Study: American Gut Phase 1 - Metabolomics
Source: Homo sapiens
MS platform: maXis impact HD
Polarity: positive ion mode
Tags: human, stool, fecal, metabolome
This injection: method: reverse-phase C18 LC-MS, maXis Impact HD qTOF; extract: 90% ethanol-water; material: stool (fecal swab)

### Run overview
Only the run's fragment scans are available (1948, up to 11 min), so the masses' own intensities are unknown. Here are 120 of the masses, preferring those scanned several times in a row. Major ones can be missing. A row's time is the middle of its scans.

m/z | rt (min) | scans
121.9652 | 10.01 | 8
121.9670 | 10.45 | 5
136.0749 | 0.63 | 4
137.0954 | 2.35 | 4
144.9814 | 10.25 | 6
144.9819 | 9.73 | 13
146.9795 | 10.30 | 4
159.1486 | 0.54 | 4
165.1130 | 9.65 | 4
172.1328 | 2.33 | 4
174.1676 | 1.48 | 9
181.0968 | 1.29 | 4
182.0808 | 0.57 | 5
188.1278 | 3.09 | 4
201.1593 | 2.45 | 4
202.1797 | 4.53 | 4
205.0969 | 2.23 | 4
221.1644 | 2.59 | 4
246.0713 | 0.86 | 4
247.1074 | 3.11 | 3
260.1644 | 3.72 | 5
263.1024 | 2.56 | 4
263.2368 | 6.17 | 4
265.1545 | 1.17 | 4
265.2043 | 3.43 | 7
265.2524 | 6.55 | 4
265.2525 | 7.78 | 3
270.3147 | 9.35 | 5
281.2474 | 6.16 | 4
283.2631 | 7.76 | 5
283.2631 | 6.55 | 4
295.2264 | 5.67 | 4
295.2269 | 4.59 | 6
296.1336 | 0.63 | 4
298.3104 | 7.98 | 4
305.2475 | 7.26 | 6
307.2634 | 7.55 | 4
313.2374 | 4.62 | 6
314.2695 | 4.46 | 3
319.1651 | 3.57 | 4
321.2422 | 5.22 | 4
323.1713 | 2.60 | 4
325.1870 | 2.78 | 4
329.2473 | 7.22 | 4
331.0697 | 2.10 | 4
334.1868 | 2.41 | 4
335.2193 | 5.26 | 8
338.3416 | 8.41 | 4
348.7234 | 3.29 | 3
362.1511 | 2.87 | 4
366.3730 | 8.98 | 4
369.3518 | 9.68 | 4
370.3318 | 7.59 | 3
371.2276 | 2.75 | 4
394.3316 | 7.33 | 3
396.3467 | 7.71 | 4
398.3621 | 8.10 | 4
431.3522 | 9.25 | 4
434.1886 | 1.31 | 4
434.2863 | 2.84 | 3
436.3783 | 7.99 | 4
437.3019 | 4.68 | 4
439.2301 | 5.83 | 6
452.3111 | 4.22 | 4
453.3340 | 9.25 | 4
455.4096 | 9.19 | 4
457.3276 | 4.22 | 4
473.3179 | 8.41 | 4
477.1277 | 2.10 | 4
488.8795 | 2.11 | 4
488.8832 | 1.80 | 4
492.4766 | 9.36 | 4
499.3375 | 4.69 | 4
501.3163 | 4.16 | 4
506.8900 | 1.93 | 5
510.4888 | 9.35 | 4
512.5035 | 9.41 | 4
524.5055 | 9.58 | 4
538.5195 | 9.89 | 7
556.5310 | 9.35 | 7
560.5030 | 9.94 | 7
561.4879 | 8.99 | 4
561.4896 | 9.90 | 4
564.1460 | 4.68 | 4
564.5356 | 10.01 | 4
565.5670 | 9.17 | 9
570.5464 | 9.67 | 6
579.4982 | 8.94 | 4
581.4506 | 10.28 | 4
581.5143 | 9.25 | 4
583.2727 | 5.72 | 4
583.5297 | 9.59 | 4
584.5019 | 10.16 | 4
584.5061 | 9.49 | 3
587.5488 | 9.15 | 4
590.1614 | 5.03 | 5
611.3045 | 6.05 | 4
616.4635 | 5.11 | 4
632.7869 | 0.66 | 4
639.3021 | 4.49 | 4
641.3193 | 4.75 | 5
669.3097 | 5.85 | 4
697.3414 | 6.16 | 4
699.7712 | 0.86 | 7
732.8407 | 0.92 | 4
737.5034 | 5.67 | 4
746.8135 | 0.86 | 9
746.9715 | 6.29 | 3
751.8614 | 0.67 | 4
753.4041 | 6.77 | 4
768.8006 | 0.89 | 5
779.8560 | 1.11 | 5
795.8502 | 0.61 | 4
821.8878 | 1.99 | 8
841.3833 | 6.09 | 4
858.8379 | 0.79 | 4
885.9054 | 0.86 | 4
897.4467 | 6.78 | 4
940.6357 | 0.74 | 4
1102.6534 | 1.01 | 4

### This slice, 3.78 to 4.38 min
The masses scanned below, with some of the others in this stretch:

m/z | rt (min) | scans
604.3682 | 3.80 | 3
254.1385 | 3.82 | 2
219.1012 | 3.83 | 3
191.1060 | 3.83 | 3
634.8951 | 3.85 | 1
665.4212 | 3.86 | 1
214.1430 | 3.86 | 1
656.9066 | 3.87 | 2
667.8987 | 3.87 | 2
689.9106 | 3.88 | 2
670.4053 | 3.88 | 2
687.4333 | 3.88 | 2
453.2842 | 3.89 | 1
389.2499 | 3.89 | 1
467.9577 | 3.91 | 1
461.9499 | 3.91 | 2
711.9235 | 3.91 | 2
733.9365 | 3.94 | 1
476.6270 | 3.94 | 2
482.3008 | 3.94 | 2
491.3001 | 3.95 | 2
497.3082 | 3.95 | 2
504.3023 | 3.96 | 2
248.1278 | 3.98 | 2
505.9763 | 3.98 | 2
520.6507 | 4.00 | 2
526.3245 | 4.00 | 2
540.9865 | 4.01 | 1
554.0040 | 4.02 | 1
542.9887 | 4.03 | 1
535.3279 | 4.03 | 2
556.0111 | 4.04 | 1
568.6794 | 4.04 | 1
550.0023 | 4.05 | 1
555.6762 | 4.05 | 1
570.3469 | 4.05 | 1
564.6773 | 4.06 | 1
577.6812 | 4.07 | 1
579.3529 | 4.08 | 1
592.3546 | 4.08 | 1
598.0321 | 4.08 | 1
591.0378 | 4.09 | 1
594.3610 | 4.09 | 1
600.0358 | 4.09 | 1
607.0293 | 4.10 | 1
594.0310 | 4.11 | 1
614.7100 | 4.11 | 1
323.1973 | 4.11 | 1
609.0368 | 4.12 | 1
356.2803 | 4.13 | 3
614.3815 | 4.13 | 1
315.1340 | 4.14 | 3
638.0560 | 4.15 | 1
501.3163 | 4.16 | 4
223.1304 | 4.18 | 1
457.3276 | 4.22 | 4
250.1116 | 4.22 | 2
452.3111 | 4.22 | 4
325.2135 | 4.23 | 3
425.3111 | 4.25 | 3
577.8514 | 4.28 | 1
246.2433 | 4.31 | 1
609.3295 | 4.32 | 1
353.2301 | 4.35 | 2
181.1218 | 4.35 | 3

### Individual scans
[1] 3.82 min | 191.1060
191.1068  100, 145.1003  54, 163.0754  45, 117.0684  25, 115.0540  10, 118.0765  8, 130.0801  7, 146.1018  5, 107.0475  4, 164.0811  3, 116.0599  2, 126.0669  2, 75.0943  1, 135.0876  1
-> Ion formula C12H15O2+; adduct and structure open. (p = 1.00).
Peak assignments:
- 191.1068 precursor
- 163.0754 C10H11O2+
- 145.1003 C11H13+
- 118.0765 C9H10+•
- 117.0684 C9H9+
- 115.0540 C9H7+

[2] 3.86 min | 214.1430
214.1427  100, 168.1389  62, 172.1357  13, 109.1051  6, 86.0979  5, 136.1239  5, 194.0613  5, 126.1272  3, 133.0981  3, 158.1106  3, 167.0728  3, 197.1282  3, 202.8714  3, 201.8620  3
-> Tentative composition C11H20NO3+. This scan alone may not settle the call.

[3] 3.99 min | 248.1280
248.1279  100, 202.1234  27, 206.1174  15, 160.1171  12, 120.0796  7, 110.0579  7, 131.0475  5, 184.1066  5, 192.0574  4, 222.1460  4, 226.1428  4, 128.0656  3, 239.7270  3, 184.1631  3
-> Tentative composition C14H18NO3+.

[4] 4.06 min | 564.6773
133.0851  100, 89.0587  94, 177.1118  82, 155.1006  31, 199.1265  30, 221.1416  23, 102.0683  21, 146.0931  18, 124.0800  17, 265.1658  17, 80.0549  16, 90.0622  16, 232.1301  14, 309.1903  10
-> Low-mass fragments fit 89.0587 C4H9O2+. Formula: undetermined. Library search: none.

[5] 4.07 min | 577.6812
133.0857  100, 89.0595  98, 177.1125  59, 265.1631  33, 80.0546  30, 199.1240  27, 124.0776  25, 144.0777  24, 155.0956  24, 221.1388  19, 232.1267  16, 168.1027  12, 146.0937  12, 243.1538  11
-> Low-mass fragments fit 133.0857 C6H13O3+, 89.0595 C4H9O2+. Formula: undetermined. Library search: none.

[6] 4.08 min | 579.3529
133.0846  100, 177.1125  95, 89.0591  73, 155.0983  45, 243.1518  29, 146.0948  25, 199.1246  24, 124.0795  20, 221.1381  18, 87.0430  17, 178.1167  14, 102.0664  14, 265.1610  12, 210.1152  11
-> Tentative composition C32H51O9+. This scan alone may not settle the call.

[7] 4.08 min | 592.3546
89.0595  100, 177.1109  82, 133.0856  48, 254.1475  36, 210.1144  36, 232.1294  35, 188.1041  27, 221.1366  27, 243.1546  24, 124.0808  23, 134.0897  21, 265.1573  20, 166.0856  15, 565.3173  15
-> Low-mass fragments fit 133.0856 C6H13O3+, 89.0595 C4H9O2+. Formula: undetermined. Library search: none.

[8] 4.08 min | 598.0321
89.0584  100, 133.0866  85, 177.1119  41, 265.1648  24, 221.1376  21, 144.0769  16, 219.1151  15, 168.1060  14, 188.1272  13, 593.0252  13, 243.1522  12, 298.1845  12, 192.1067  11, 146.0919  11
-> Low-mass fragments fit 89.0584 C4H9O2+. Formula candidates: C17H23NNaO17P2+, score 0.09. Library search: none.

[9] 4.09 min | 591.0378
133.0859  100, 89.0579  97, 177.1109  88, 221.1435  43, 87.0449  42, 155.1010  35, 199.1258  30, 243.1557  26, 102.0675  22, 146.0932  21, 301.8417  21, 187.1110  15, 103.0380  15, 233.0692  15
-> Low-mass fragments fit 133.0859 C6H13O3+, 103.0380 C4H7O3+. Formula: undetermined. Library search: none.

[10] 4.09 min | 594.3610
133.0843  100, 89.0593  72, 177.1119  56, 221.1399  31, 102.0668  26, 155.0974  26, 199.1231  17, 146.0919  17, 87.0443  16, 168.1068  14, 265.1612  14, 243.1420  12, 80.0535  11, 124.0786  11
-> Low-mass fragments fit 89.0593 C4H9O2+, 87.0443 C4H7O2+. Formula: undetermined. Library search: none.

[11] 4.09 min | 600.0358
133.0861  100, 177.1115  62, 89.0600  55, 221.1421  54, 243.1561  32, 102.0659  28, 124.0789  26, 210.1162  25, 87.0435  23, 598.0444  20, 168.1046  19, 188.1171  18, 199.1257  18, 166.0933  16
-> Low-mass fragments fit 133.0861 C6H13O3+, 89.0600 C4H9O2+, 87.0435 C4H7O2+. Formula: undetermined. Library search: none.

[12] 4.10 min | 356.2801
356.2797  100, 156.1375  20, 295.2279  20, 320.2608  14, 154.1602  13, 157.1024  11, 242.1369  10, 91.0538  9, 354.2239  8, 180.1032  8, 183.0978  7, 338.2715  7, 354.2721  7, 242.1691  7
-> Tentative composition C20H38NO4+. This scan alone may not settle the call.

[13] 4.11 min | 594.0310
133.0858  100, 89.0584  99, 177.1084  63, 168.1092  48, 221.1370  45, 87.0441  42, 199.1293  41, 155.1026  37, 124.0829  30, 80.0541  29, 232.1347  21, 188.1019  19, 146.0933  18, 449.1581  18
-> Low-mass fragments fit 133.0858 C6H13O3+, 89.0584 C4H9O2+, 87.0441 C4H7O2+. Formula: undetermined. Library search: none.

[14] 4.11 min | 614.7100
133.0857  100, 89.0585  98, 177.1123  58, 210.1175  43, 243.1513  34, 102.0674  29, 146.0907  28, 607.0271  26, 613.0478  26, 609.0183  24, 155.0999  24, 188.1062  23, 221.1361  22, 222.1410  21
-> Low-mass fragments fit 133.0857 C6H13O3+, 89.0585 C4H9O2+. Formula: undetermined. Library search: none.

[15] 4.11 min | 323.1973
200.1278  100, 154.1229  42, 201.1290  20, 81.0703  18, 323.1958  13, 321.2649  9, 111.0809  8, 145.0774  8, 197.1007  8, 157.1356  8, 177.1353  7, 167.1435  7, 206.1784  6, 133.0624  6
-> Low-mass fragments fit 154.1229 C9H16NO+, 111.0809 C7H11O+, 81.0703 C6H9+. Formula candidates: C17H27N2O4+, score 0.08. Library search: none.

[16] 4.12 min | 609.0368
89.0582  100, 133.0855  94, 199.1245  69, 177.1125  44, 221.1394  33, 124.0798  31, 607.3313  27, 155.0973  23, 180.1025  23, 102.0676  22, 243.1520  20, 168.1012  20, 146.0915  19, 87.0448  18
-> Low-mass fragments fit 146.0915 C5H12N3O2+, 133.0855 C6H13O3+. Formula: undetermined. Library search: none.

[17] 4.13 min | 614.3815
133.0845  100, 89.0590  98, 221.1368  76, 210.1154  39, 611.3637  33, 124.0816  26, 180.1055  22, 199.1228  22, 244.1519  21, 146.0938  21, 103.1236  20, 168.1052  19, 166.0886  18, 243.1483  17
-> Low-mass fragments fit 89.0590 C4H9O2+. Formula: undetermined. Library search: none.

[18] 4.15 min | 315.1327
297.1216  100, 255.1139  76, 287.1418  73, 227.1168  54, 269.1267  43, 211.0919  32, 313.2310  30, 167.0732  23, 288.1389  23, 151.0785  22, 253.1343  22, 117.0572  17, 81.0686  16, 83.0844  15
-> Losses from the precursor: H2O to 297.1216, CH2O2 to 269.1267. Low-mass fragments fit 83.0844 C6H11+. Formula: undetermined. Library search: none.

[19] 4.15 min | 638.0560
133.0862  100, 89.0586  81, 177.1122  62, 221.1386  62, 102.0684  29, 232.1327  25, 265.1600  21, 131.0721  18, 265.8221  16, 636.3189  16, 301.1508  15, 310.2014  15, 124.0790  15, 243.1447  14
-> Low-mass fragments fit 133.0862 C6H13O3+, 89.0586 C4H9O2+. Formula: undetermined. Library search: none.

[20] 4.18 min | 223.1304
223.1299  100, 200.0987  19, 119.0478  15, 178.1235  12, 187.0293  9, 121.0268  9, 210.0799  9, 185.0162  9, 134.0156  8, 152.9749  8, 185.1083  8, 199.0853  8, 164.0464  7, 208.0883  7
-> Formula: undetermined. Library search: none.

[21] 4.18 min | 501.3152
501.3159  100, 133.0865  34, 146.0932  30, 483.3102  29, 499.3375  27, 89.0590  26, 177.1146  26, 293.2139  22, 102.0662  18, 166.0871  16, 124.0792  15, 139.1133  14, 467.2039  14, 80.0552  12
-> Low-mass fragments fit 89.0590 C4H9O2+. Formula: undetermined. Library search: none.

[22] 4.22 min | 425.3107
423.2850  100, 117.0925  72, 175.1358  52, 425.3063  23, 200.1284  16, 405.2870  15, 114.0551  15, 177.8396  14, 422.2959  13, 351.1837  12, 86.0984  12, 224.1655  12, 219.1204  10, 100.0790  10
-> Tentative composition C21H45O8+. Much of the strong signal is not assigned to this ion.

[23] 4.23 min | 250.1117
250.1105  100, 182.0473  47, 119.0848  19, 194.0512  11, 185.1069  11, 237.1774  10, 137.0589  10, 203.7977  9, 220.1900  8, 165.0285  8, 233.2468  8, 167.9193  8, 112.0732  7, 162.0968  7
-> Ion formula C11H16N5S+; adduct and structure open. This scan alone may not settle the call.

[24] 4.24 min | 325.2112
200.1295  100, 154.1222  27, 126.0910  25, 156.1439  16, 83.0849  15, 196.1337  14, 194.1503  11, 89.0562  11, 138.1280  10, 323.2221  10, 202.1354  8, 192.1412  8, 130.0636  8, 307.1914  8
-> Tentative composition C17H29N2O4+.

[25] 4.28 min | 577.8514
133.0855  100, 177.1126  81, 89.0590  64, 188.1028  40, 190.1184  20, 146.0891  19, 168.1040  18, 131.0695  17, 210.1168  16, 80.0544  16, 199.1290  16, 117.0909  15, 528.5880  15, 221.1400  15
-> Low-mass fragments fit 117.0909 C6H13O2+, 89.0590 C4H9O2+. Formula: undetermined. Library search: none.

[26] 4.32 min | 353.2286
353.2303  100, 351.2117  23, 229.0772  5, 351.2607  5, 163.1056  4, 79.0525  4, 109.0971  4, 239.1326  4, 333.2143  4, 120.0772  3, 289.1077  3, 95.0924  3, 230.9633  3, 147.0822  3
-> Formula: undetermined. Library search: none.

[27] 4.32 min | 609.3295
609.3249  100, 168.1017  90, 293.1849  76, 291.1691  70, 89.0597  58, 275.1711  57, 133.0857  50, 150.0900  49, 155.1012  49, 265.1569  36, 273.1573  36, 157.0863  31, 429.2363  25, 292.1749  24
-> C33H45N4O7+; most likely C33H44N4O7 as [M+H]+. No structure assigned. (p = 0.90). Class: Tetrapyrroles and derivatives. This scan alone may not settle the call.
Peak assignments:
- 609.3249 precursor
- 429.2363 C24H33N2O5+
- 293.1849 C16H25N2O3+
- 291.1691 C16H23N2O3+
- 275.1711 C11H23N4O4+
- 273.1573 C16H21N2O2+
- 265.1569 C19H21O+
- 168.1017 C9H14NO2+
- 157.0863 C8H13O3+
- 150.0900 C9H12NO+

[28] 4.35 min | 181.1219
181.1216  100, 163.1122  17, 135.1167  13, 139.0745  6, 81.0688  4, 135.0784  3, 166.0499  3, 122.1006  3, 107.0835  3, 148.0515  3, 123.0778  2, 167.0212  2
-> Ion formula C11H17O2+; adduct and structure open. This scan alone may not settle the call.

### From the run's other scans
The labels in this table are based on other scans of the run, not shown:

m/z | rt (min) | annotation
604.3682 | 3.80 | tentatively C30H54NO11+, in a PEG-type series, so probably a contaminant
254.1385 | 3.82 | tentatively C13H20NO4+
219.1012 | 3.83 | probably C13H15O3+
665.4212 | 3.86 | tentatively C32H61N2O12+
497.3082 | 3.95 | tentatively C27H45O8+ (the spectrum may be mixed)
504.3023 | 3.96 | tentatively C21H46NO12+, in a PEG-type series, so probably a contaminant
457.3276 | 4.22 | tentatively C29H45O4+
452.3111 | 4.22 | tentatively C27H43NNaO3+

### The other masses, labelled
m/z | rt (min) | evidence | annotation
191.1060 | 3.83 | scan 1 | C12H15O2+
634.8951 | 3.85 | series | probably a PEG-type polymer or detergent, one of a series 44.026 Da apart in neutral mass
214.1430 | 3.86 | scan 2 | tentatively C11H20NO3+
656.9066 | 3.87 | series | probably a PEG-type polymer or detergent, one of a series 44.026 Da apart in neutral mass
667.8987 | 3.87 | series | probably a PEG-type polymer or detergent, one of a series 44.026 Da apart in neutral mass
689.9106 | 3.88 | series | probably a PEG-type polymer or detergent, one of a series 44.026 Da apart in neutral mass
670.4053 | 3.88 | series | probably a PEG-type polymer or detergent, one of a series 44.026 Da apart in neutral mass
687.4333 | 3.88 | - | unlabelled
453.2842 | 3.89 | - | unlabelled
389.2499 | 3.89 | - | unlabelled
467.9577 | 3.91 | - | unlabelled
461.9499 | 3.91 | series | probably a PEG-type polymer or detergent, one of a series 44.026 Da apart in neutral mass
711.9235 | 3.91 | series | probably a PEG-type polymer or detergent, one of a series 44.026 Da apart in neutral mass
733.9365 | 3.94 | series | probably a PEG-type polymer or detergent, one of a series 44.026 Da apart in neutral mass
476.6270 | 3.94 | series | probably a PEG-type polymer or detergent, one of a series 44.026 Da apart in neutral mass
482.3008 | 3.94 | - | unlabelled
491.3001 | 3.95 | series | probably a PEG-type polymer or detergent, one of a series 44.026 Da apart in neutral mass
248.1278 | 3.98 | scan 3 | tentatively C14H18NO3+
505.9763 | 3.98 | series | probably a PEG-type polymer or detergent, one of a series 44.026 Da apart in neutral mass
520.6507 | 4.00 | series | probably a PEG-type polymer or detergent, one of a series 44.026 Da apart in neutral mass
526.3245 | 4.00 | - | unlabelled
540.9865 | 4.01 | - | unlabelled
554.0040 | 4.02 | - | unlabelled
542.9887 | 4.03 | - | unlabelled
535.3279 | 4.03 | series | probably a PEG-type polymer or detergent, one of a series 44.026 Da apart in neutral mass
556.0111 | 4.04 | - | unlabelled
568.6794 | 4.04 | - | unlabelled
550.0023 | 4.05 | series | probably a PEG-type polymer or detergent, one of a series 44.026 Da apart in neutral mass
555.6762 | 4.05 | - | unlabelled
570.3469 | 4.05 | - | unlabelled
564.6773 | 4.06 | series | probably a PEG-type polymer or detergent, one of a series 44.026 Da apart in neutral mass
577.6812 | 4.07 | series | probably a PEG-type polymer or detergent, one of a series 44.026 Da apart in neutral mass
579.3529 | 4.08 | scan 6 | tentatively C32H51O9+, in a PEG-type series, so probably a contaminant
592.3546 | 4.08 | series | probably a PEG-type polymer or detergent, one of a series 44.026 Da apart in neutral mass
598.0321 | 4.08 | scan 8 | unlabelled
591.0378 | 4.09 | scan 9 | unlabelled
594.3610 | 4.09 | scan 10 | unlabelled
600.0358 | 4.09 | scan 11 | unlabelled
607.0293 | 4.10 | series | probably a PEG-type polymer or detergent, one of a series 44.026 Da apart in neutral mass
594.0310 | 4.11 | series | probably a PEG-type polymer or detergent, one of a series 44.026 Da apart in neutral mass
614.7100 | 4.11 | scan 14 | unlabelled
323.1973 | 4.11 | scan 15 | unlabelled
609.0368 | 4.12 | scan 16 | unlabelled
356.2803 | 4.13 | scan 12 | tentatively C20H38NO4+
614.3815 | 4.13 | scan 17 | unlabelled
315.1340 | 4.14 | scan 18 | unlabelled
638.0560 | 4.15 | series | probably a PEG-type polymer or detergent, one of a series 44.026 Da apart in neutral mass
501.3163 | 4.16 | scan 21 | unlabelled
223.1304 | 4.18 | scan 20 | unlabelled
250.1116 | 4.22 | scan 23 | probably C11H16N5S+
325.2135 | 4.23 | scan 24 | tentatively C17H29N2O4+
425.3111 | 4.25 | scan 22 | tentatively C21H45O8+ (the spectrum may be mixed)
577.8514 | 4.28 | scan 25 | unlabelled
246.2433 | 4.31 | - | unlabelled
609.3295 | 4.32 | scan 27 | probably C33H44N4O7 [M+H]+
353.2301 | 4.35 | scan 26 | unlabelled
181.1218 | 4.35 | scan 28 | probably C11H17O2+